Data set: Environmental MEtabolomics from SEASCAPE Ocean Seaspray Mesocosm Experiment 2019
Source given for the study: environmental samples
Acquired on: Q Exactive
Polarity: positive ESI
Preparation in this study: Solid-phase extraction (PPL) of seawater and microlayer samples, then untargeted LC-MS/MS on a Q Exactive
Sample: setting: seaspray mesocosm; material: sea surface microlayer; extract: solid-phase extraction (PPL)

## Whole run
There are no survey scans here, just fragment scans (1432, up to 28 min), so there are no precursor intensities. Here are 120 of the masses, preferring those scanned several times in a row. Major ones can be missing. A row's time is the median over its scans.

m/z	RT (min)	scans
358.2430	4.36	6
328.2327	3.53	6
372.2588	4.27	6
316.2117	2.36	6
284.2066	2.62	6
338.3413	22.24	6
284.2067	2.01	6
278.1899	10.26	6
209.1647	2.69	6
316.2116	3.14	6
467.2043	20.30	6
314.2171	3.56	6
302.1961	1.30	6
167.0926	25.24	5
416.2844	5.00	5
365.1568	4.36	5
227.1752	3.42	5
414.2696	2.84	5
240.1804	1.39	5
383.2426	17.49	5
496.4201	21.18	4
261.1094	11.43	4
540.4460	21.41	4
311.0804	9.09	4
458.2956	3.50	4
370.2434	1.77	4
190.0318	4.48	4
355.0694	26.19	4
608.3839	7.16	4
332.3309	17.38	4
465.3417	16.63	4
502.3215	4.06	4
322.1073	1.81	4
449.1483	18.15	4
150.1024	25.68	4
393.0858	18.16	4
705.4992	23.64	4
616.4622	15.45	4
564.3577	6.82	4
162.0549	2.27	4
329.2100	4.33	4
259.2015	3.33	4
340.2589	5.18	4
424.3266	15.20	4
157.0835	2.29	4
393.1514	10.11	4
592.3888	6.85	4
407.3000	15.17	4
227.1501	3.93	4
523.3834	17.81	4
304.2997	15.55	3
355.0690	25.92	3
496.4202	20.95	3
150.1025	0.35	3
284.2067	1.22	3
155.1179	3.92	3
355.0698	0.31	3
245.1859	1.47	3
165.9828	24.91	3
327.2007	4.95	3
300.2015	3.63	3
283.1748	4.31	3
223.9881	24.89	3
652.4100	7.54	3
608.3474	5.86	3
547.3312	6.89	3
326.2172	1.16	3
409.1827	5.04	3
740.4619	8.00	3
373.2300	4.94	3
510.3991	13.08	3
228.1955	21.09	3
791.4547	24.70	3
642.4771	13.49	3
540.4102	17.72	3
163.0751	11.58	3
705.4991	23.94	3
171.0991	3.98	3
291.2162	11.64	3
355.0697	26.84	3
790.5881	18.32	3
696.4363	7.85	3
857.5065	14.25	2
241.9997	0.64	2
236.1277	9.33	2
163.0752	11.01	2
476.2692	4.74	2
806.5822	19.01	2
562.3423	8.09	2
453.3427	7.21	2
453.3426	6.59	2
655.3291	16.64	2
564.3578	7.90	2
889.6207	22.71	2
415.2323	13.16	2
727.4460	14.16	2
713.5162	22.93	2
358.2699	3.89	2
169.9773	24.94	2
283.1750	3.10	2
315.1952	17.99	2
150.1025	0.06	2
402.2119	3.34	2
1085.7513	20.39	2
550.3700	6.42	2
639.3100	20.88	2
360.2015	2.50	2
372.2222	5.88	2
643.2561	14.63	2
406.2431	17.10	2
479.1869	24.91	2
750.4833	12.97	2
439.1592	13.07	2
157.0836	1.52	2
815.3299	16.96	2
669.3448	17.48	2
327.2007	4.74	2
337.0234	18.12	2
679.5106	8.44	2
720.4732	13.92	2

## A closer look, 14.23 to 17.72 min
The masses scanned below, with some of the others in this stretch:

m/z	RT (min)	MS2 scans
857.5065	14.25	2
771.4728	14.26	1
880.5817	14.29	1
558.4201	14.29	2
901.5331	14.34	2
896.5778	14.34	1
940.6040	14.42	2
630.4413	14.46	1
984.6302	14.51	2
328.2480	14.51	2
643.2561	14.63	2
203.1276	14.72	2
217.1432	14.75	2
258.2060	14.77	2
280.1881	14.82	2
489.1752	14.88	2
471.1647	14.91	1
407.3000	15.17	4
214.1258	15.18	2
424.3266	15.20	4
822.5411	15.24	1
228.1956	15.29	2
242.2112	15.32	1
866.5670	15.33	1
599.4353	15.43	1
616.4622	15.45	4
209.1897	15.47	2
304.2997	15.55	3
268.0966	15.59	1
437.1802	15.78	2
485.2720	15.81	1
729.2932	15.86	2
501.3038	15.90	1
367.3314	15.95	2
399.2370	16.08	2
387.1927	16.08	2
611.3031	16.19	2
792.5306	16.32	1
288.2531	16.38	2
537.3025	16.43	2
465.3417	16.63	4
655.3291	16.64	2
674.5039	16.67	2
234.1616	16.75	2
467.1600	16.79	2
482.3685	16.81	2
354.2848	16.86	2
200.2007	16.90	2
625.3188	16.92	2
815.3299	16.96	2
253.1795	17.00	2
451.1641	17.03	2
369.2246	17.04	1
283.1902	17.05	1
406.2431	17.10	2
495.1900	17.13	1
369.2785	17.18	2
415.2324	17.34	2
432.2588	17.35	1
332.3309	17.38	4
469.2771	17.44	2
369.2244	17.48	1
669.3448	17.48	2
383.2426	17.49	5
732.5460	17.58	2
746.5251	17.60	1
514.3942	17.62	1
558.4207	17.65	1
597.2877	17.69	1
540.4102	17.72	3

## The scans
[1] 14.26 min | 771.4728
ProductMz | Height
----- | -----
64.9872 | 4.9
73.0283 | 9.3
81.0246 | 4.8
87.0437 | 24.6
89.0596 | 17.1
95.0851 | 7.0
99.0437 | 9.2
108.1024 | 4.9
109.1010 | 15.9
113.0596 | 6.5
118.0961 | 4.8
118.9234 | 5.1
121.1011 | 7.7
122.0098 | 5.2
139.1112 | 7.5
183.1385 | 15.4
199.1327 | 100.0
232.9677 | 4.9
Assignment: Low-mass fragments fit 139.1112 C9H15O+, 121.1011 C9H13+, 113.0596 C6H9O2+, 109.1010 C8H13+, 99.0437 C5H7O2+, 95.0851 C7H11+, 89.0596 C4H9O2+, 87.0437 C4H7O2+, 73.0283 C3H5O2+.

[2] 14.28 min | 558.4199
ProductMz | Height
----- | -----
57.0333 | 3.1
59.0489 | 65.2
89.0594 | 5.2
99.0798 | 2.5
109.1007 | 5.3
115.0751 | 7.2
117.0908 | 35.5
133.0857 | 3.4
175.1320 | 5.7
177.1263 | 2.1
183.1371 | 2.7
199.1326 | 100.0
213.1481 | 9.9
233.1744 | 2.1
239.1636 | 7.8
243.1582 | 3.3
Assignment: [M+NH4]+ of C27H56O10; probably PPG (9), CC(O)COC(C)COC(C)COC(C)COC(C)COC(C)COC(C)COC(C)COC(C)CO or a near isomer.
Structure candidates for C27H56O10 [M+NH4]+, most likely first: PPG (9), CC(O)COC(C)COC(C)COC(C)COC(C)COC(C)COC(C)COC(C)COC(C)CO (37%); something else (63%)
Peaks: 59.0489 = C3H7O+; 89.0594 = C4H9O2+; 109.1007 = C8H13+; 115.0751 = C6H11O2+; 117.0908 = C6H13O2+; 175.1320 = C9H19O3+; 199.1326 = C11H19O3+; 213.1481 = C12H21O3+; 239.1636 = C14H23O3+

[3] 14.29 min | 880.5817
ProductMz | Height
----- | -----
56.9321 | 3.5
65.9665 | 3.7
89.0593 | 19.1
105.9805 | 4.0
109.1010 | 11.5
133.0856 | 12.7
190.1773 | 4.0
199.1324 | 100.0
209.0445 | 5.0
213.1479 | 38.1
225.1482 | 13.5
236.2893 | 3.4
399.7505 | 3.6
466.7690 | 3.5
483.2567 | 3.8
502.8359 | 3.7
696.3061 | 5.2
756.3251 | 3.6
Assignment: Low-mass fragments fit 133.0856 C6H13O3+, 109.1010 C8H13+, 89.0593 C4H9O2+.

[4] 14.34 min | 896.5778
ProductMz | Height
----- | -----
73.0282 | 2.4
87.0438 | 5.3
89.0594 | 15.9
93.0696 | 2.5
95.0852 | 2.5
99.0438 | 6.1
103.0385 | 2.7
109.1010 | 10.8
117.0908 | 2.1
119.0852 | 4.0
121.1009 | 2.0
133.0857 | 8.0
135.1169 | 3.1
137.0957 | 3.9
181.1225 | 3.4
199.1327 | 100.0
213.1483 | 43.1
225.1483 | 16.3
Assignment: Low-mass fragments fit 133.0857 C6H13O3+, 109.1010 C8H13+, 99.0438 C5H7O2+, 89.0594 C4H9O2+, 87.0438 C4H7O2+.

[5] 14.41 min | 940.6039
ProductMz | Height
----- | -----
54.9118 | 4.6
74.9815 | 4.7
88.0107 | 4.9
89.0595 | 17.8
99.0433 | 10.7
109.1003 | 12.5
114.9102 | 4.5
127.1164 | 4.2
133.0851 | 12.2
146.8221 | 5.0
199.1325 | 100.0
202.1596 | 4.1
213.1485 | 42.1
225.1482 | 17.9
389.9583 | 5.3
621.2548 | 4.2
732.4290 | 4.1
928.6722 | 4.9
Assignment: Low-mass fragments fit 109.1003 C8H13+, 89.0595 C4H9O2+.

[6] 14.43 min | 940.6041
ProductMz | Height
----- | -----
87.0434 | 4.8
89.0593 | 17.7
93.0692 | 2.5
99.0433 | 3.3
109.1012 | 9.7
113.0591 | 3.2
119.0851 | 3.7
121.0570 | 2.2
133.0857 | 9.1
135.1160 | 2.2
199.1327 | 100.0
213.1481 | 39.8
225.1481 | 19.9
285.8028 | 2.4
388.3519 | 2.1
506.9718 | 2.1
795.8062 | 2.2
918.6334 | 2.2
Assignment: Low-mass fragments fit 133.0857 C6H13O3+, 109.1012 C8H13+, 89.0593 C4H9O2+.

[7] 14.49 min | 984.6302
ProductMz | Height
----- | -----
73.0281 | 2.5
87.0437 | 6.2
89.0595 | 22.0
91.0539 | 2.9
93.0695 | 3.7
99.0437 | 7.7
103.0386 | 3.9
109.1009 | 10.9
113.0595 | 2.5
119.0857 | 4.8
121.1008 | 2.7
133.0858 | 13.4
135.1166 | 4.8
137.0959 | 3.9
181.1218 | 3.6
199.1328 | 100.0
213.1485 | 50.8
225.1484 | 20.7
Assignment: Low-mass fragments fit 133.0858 C6H13O3+, 109.1009 C8H13+, 99.0437 C5H7O2+, 89.0595 C4H9O2+, 87.0437 C4H7O2+.

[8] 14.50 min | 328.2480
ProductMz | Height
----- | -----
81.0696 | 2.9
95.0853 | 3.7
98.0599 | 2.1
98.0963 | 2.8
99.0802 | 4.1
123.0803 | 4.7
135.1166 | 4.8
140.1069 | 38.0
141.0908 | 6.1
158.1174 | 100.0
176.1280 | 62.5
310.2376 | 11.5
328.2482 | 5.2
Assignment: Level 2: C18H33NO4 | [M+H]+ | CC(C)CC1NC(=O)CCCCCCCC(C)OC(=O)CC1O.
Peaks: 123.0803 = C8H11O+; 135.1166 = C10H15+; 140.1069 = C8H14NO+; 158.1174 = C8H16NO2+; 176.1280 = C8H18NO3+; 310.2376 = C18H32NO3+ (loss of H2O); 328.2482 = precursor

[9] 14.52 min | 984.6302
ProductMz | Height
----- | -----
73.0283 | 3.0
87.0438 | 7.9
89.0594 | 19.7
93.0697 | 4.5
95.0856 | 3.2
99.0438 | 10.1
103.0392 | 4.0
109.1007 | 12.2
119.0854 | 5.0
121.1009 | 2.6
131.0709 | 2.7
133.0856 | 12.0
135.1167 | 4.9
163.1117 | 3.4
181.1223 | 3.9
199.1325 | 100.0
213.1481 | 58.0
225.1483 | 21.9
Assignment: Low-mass fragments fit 133.0856 C6H13O3+, 119.0854 C9H11+, 109.1007 C8H13+, 99.0438 C5H7O2+, 89.0594 C4H9O2+, 87.0438 C4H7O2+.

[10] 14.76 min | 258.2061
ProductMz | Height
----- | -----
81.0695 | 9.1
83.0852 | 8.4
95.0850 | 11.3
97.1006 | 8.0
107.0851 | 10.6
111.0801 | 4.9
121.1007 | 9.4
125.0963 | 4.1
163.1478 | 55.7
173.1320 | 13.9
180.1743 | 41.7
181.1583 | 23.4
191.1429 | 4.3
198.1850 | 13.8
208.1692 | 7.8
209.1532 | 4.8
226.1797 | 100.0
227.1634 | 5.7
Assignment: Likely formula C14H27NO3 ([M+H]+, ion C14H28NO3+). Likely class: Fatty Acyls.
Structure candidates for C14H27NO3 [M+H]+, most likely first: COC(=O)CCCCCCCCCCCC(N)=O (in silico) (9%); 14-amino-14-oxotetradecanoic acid, NC(=O)CCCCCCCCCCCCC(=O)O (in silico) (3%); something else (88%)
Peaks: 81.0695 = C6H9+; 83.0852 = C6H11+; 95.0850 = C7H11+; 97.1006 = C7H13+; 107.0851 = C8H11+; 111.0801 = C7H11O+; 121.1007 = C9H13+; 125.0963 = C8H13O+; 163.1478 = C12H19+; 173.1320 = C13H17+; 180.1743 = C12H22N+ (loss of C2H6O3); 181.1583 = C12H21O+ (loss of C2H7NO2); 191.1429 = C13H19O+; 198.1850 = C12H24NO+ (loss of C2H4O2); 208.1692 = C13H22NO+; 209.1532 = C13H21O2+; 226.1797 = C13H24NO2+ (loss of CH4O); 227.1634 = C13H23O3+ (loss of CH5N)

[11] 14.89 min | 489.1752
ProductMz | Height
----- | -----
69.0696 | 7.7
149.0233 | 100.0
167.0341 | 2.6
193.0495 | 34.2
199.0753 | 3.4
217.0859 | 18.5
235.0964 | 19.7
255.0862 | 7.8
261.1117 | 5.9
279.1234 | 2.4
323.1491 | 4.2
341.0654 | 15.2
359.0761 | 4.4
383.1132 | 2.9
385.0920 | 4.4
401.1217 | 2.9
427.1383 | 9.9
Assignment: Composition C25H29O10+; not identified further.
Peaks: 69.0696 = C5H9+; 149.0233 = C8H5O3+; 193.0495 = C10H9O4+; 217.0859 = C13H13O3+; 235.0964 = C13H15O4+; 255.0862 = C12H15O6+; 261.1117 = C15H17O4+; 323.1491 = C17H23O6+; 341.0654 = C18H13O7+; 359.0761 = C18H15O8+; 385.0920 = C20H17O8+; 427.1383 = C23H23O8+ (loss of C2H6O2)

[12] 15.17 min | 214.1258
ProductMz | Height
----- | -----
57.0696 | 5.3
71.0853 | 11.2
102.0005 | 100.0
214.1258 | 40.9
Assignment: [M+H]+ of C11H19NOS: Octhilinone, CCCCCCCCn1sccc1=O.
Structure candidates for C11H19NOS [M+H]+, most likely first: Octhilinone, CCCCCCCCn1sccc1=O (97%); something else (3%)
Peaks: 57.0696 = C4H9+; 71.0853 = C5H11+; 102.0005 = C3H4NOS+; 214.1258 = precursor

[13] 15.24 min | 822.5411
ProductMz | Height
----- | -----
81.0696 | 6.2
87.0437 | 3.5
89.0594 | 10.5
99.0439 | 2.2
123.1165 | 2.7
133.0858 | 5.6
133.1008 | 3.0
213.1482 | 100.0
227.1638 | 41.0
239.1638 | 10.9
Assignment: Low-mass fragments fit 133.0858 C6H13O3+, 89.0594 C4H9O2+, 81.0696 C6H9+.

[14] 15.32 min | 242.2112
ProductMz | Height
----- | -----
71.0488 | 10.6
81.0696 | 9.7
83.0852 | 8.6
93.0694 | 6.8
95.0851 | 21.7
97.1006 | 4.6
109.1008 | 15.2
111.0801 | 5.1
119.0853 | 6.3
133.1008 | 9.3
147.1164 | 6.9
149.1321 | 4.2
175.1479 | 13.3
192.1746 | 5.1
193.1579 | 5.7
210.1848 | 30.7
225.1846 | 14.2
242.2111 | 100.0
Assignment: Composition C14H28NO2+; not identified further.
Peaks: 71.0488 = C4H7O+; 81.0696 = C6H9+; 83.0852 = C6H11+; 93.0694 = C7H9+; 95.0851 = C7H11+; 97.1006 = C7H13+; 109.1008 = C8H13+; 111.0801 = C7H11O+; 119.0853 = C9H11+; 133.1008 = C10H13+; 147.1164 = C11H15+; 149.1321 = C11H17+; 175.1479 = C13H19+; 192.1746 = C13H22N+; 193.1579 = C13H21O+; 210.1848 = C13H24NO+ (loss of CH4O); 225.1846 = C14H25O2+ (loss of NH3); 242.2111 = precursor

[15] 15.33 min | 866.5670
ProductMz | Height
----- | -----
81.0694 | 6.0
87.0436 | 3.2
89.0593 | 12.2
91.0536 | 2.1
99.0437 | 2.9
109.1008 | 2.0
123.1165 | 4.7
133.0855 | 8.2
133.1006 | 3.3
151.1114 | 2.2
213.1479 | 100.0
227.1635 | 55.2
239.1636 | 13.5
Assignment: Low-mass fragments fit 133.0855 C6H13O3+, 89.0593 C4H9O2+, 81.0694 C6H9+.

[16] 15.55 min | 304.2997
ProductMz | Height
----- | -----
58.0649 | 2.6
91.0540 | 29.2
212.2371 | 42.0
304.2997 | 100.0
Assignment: Composition C21H38N+; not identified further. Likely class: Benzene and substituted derivatives.
Peaks: 58.0649 = C3H8N+; 91.0540 = C7H7+; 212.2371 = C14H30N+ (loss of C7H8); 304.2997 = precursor

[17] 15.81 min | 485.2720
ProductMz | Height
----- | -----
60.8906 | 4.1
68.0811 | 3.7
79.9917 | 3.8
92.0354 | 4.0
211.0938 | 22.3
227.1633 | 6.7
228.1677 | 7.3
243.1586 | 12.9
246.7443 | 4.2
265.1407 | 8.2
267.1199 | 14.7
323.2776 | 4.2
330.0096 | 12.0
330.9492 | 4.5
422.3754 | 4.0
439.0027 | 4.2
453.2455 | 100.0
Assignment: Likely formula C23H42O9 ([M+Na]+, ion C23H42NaO9+).
Peaks: 211.0938 = C9H16NaO4+; 227.1633 = C13H23O3+; 243.1586 = C13H23O4+; 265.1407 = C13H22NaO4+; 267.1199 = C12H20NaO5+; 453.2455 = C22H38NaO8+ (loss of CH4O)

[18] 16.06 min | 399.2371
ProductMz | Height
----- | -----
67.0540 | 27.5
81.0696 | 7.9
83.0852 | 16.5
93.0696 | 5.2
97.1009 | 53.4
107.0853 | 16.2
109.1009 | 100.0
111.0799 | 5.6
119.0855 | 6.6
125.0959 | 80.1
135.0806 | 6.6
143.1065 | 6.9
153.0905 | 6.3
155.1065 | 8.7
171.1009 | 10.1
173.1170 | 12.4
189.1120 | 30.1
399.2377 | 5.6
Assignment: Composition C21H35O7+; not identified further.
Peaks: 67.0540 = C5H7+; 81.0696 = C6H9+; 83.0852 = C6H11+; 93.0696 = C7H9+; 97.1009 = C7H13+; 107.0853 = C8H11+; 109.1009 = C8H13+; 111.0799 = C7H11O+; 119.0855 = C9H11+; 125.0959 = C8H13O+; 135.0806 = C9H11O+; 143.1065 = C8H15O2+; 153.0905 = C9H13O2+; 155.1065 = C9H15O2+; 171.1009 = C9H15O3+; 173.1170 = C9H17O3+; 189.1120 = C9H17O4+; 399.2377 = precursor

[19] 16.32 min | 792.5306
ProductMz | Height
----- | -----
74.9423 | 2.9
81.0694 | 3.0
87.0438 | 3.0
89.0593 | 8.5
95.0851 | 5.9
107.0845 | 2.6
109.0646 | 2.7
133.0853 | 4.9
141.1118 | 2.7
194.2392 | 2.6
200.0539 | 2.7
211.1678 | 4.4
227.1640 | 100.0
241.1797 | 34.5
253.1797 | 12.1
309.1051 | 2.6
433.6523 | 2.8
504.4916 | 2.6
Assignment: Low-mass fragments fit 95.0851 C7H11+, 89.0593 C4H9O2+.

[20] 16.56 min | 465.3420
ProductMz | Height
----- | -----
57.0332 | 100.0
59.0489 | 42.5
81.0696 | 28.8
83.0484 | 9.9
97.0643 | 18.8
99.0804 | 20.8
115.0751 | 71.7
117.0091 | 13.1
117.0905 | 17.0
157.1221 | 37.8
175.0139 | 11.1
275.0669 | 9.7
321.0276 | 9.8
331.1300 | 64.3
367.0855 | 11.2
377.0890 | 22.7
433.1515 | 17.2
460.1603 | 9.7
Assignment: Composition C24H49O8+; not identified further. Likely class: Organooxygen compounds.
Structure candidates, most likely first: C=CCOCC(C)OCC(C)OCC(C)OCC(C)OCC(C)OCC(C)OCC(C)O as [M+H]+ (in silico) (13%); PPG (8), CC(O)COC(C)COC(C)COC(C)COC(C)COC(C)COC(C)COC(C)CO as [M+H-H2O]+ (11%); C=CCOC(C)COC(C)COC(C)COC(C)COC(C)COC(C)COC(C)CO as [M+H]+ (in silico) (3%); something else (73%)
Peaks: 57.0332 = C3H5O+; 59.0489 = C3H7O+; 81.0696 = C6H9+; 83.0484 = C5H7O+; 97.0643 = C6H9O+; 99.0804 = C6H11O+; 115.0751 = C6H11O2+; 117.0905 = C6H13O2+; 157.1221 = C9H17O2+

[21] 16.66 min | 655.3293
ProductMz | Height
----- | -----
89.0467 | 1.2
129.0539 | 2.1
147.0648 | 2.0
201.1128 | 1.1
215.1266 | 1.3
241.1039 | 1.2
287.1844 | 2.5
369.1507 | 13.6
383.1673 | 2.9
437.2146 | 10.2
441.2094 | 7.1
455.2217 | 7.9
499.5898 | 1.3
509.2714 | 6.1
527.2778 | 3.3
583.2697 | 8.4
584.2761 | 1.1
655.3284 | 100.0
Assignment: Likely formula C31H52O13 ([M+Na]+, ion C31H52NaO13+).
Peaks: 129.0539 = C6H9O3+; 147.0648 = C6H11O4+; 215.1266 = C11H19O4+; 241.1039 = C10H18NaO5+; 287.1844 = C15H27O5+; 369.1507 = C16H26NaO8+; 383.1673 = C17H28NaO8+; 509.2714 = C25H42NaO9+; 583.2697 = C27H44NaO12+ (loss of C4H8O); 655.3284 = precursor

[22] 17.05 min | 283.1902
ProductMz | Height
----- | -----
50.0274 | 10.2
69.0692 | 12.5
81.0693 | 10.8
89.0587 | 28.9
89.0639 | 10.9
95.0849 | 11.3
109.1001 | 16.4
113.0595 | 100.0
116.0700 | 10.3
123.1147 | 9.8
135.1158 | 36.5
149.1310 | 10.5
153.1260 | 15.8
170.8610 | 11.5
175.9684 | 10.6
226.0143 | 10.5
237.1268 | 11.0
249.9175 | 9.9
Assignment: Tentative composition C16H27O4+.
Peaks: 69.0692 = C5H9+; 81.0693 = C6H9+; 95.0849 = C7H11+; 109.1001 = C8H13+; 113.0595 = C6H9O2+; 135.1158 = C10H15+

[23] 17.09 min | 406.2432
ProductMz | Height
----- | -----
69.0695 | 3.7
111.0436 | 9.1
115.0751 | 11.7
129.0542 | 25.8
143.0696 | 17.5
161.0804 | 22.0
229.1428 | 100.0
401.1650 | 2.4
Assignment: Likely formula C19H32O8 ([M+NH4]+, ion C19H36NO8+).
Structure candidates for C19H32O8 [M+NH4]+, most likely first: COC(=O)CCCCC(=O)OCC(C)(C)COC(=O)CCCCC(=O)OC (in silico) (12%); something else (88%)
Peaks: 111.0436 = C6H7O2+; 115.0751 = C6H11O2+; 129.0542 = C6H9O3+; 143.0696 = C7H11O3+; 161.0804 = C7H13O4+; 229.1428 = C12H21O4+

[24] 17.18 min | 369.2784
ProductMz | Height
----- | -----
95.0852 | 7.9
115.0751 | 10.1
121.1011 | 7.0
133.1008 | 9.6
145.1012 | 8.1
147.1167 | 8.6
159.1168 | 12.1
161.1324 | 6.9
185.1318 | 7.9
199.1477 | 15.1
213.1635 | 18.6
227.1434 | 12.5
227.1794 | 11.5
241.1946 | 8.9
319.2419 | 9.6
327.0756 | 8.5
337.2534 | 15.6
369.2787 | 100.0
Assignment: Likely formula C25H40O4 ([M+H-2H2O]+, ion C25H37O2+). Likely class: Steroids and steroid derivatives.
Peaks: 95.0852 = C7H11+; 115.0751 = C6H11O2+; 121.1011 = C9H13+; 133.1008 = C10H13+; 145.1012 = C11H13+; 147.1167 = C11H15+; 159.1168 = C12H15+; 161.1324 = C12H17+; 185.1318 = C14H17+; 199.1477 = C15H19+; 213.1635 = C16H21+; 227.1434 = C16H19O+; 227.1794 = C17H23+; 241.1946 = C18H25+; 319.2419 = C24H31+; 369.2787 = precursor

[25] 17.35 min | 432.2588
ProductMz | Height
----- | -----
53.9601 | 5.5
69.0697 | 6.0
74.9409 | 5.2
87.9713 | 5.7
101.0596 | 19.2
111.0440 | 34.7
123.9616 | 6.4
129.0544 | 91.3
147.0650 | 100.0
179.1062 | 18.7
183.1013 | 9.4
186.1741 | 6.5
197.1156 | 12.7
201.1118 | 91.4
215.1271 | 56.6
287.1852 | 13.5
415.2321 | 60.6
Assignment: Likely formula C21H34O8 ([M+NH4]+, ion C21H38NO8+).
Peaks: 69.0697 = C5H9+; 101.0596 = C5H9O2+; 111.0440 = C6H7O2+; 129.0544 = C6H9O3+; 147.0650 = C6H11O4+; 179.1062 = C11H15O2+; 183.1013 = C10H15O3+; 201.1118 = C10H17O4+; 215.1271 = C11H19O4+; 287.1852 = C15H27O5+; 415.2321 = C21H35O8+ (loss of NH3)

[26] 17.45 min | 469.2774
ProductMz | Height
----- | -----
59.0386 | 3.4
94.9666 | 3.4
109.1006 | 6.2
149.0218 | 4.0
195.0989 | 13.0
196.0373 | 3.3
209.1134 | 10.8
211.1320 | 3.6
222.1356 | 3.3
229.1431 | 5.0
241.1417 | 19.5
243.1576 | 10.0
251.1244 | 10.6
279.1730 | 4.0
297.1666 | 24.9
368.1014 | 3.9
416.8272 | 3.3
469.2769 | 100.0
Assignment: Tentative composition C23H42NaO8+.
Peaks: 109.1006 = C8H13+; 195.0989 = C9H16NaO3+; 209.1134 = C10H18NaO3+; 211.1320 = C12H19O3+; 229.1431 = C12H21O4+; 243.1576 = C13H23O4+; 251.1244 = C12H20NaO4+; 297.1666 = C14H26NaO5+; 469.2769 = precursor

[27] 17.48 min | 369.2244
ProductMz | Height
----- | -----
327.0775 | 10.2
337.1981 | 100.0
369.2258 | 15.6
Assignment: Candidate ion formulas, none certain: C24H33OS+, score 0.17. Mass differences fit CH4O to 337.1981.

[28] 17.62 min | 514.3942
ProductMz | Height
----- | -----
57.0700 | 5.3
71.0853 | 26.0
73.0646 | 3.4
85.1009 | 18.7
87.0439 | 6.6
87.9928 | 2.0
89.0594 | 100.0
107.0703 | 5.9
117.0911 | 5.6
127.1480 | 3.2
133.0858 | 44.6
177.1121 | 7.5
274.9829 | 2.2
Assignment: Likely formula C25H52O9 ([M+NH4]+, ion C25H56NO9+). Likely class: Organooxygen compounds.
Structure candidates for C25H52O9 [M+NH4]+, most likely first: CCCCCCCCCOCCOCCOCCOCCOCCOCCOCCOCCO (46%); CC(C)CCCCCCOCCOCCOCCOCCOCCOCCOCCOCCO (in silico) (3%); something else (51%)
Peaks: 57.0700 = C4H9+; 71.0853 = C5H11+; 85.1009 = C6H13+; 87.0439 = C4H7O2+; 89.0594 = C4H9O2+; 107.0703 = C4H11O3+; 117.0911 = C6H13O2+; 133.0858 = C6H13O3+; 177.1121 = C8H17O4+

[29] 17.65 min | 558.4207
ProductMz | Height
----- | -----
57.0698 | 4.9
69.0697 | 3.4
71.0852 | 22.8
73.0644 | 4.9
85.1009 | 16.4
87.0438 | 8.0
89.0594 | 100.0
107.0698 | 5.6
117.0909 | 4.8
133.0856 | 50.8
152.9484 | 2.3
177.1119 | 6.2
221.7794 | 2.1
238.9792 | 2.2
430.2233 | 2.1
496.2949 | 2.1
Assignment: Tentatively CCCCCCCCCOCCOCCOCCOCCOCCOCCOCCOCCOCCO (C27H56O10, [M+NH4]+). Likely class: Organooxygen compounds.
Structure candidates for C27H56O10 [M+NH4]+, most likely first: CCCCCCCCCOCCOCCOCCOCCOCCOCCOCCOCCOCCO (54%); something else (46%)
Peaks: 57.0698 = C4H9+; 71.0852 = C5H11+; 73.0644 = C4H9O+; 85.1009 = C6H13+; 87.0438 = C4H7O2+; 89.0594 = C4H9O2+; 107.0698 = C4H11O3+; 117.0909 = C6H13O2+; 133.0856 = C6H13O3+; 177.1119 = C8H17O4+

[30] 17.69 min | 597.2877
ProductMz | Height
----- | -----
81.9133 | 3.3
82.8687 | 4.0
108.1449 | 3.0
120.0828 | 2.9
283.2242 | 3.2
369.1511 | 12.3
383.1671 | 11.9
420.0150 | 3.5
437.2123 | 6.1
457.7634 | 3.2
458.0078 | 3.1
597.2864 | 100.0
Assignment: Likely formula C28H46O12 ([M+Na]+, ion C28H46NaO12+). This scan alone may not settle the call.
Peaks: 283.2242 = C15H32NaO3+; 369.1511 = C16H26NaO8+; 383.1671 = C17H28NaO8+; 437.2123 = C21H34NaO8+; 597.2864 = precursor

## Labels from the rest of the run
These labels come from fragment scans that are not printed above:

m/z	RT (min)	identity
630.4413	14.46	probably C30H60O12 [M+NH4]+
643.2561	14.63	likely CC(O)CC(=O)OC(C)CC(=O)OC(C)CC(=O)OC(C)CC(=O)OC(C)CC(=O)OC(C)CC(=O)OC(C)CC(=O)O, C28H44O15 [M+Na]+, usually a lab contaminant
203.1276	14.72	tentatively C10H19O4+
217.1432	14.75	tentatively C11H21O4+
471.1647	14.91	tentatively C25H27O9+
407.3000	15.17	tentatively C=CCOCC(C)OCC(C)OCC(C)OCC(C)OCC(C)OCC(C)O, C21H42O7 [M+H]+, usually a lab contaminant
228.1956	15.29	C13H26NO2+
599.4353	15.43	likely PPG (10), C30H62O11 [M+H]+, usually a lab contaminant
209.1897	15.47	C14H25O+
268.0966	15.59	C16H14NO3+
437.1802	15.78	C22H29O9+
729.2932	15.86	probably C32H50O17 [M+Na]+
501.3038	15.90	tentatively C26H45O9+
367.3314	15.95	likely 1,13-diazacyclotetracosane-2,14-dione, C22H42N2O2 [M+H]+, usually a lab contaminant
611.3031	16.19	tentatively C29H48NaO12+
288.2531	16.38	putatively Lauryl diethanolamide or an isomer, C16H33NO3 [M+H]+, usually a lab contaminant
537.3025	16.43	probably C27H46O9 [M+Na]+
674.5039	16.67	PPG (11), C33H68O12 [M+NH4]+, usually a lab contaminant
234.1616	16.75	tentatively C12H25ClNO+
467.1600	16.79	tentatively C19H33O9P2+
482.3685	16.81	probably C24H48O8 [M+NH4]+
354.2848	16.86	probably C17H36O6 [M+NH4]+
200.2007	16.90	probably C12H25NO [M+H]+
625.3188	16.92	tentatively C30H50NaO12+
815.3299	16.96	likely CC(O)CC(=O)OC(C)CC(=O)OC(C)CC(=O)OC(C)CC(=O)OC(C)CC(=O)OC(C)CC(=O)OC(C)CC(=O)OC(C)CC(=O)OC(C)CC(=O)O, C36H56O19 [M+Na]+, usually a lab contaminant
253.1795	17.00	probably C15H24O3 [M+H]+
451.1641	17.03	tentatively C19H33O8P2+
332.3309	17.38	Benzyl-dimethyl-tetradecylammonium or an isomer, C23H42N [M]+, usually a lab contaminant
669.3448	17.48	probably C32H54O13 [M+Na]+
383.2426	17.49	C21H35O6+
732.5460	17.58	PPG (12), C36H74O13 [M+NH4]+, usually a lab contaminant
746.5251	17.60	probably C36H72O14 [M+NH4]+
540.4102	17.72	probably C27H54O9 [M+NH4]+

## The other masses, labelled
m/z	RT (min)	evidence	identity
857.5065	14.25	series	likely an ethoxylated polymer, in a series 44.026 Da apart in neutral mass
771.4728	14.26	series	likely an ethoxylated polymer, in a series 44.026 Da apart in neutral mass
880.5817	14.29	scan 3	unassigned
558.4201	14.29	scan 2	likely PPG (9) or an isomer, C27H56O10 [M+NH4]+, usually a lab contaminant
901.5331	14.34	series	likely an ethoxylated polymer, in a series 44.026 Da apart in neutral mass
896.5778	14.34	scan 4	unassigned
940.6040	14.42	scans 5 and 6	unassigned
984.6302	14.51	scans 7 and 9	unassigned
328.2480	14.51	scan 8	putatively CC(C)CC1NC(=O)CCCCCCCC(C)OC(=O)CC1O, C18H33NO4 [M+H]+
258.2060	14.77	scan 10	probably C14H27NO3 [M+H]+
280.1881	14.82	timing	probably [M+Na]+ of the molecule that gives 258.2060 (C14H27NO3)
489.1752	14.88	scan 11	C25H29O10+
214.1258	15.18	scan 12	Octhilinone, C11H19NOS [M+H]+, usually a lab contaminant
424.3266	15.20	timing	probably [M+NH4]+ of the molecule that gives 407.3000 (tentatively C=CCOCC(C)OCC(C)OCC(C)OCC(C)OCC(C)OCC(C)O), usually a lab contaminant
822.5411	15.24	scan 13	unassigned
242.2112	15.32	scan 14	C14H28NO2+
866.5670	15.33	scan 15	unassigned
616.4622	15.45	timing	probably [M+NH4]+ of the molecule that gives 599.4353 (likely PPG (10)), usually a lab contaminant
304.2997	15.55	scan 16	C21H38N+
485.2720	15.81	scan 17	probably C23H42O9 [M+Na]+
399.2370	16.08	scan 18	C21H35O7+
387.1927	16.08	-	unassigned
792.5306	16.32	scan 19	unassigned
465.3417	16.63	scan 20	C24H49O8+
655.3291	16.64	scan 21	probably C31H52O13 [M+Na]+
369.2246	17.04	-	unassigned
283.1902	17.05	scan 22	tentatively C16H27O4+
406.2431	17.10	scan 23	probably C19H32O8 [M+NH4]+
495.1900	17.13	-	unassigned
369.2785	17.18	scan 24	probably C25H40O4 [M+H-2H2O]+
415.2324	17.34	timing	probably [M+H]+ of the molecule that gives 432.2588 (C21H34O8)
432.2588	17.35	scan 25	probably C21H34O8 [M+NH4]+
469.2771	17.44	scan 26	tentatively C23H42NaO8+
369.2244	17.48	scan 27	unassigned
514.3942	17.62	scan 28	probably C25H52O9 [M+NH4]+
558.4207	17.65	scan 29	tentatively CCCCCCCCCOCCOCCOCCOCCOCCOCCOCCOCCOCCO, C27H56O10 [M+NH4]+, usually a lab contaminant
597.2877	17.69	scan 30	probably C28H46O12 [M+Na]+

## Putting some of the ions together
- At 14.77 min, 2 masses probably come from one molecule, C14H27NO3: 258.2060 [M+H]+ and 280.1881 [M+Na]+.
- At 15.17 min, 2 masses probably come from one molecule, tentatively C=CCOCC(C)OCC(C)OCC(C)OCC(C)OCC(C)OCC(C)O (C21H42O7), usually a lab contaminant: 407.3000 [M+H]+ and 424.3266 [M+NH4]+.
- At 15.43 min, 2 masses probably come from one molecule, likely PPG (10) (C30H62O11), usually a lab contaminant: 599.4353 [M+H]+ and 616.4622 [M+NH4]+.
- At 17.35 min, 2 masses probably come from one molecule, C21H34O8: 432.2588 [M+NH4]+ and 415.2324 [M+H]+.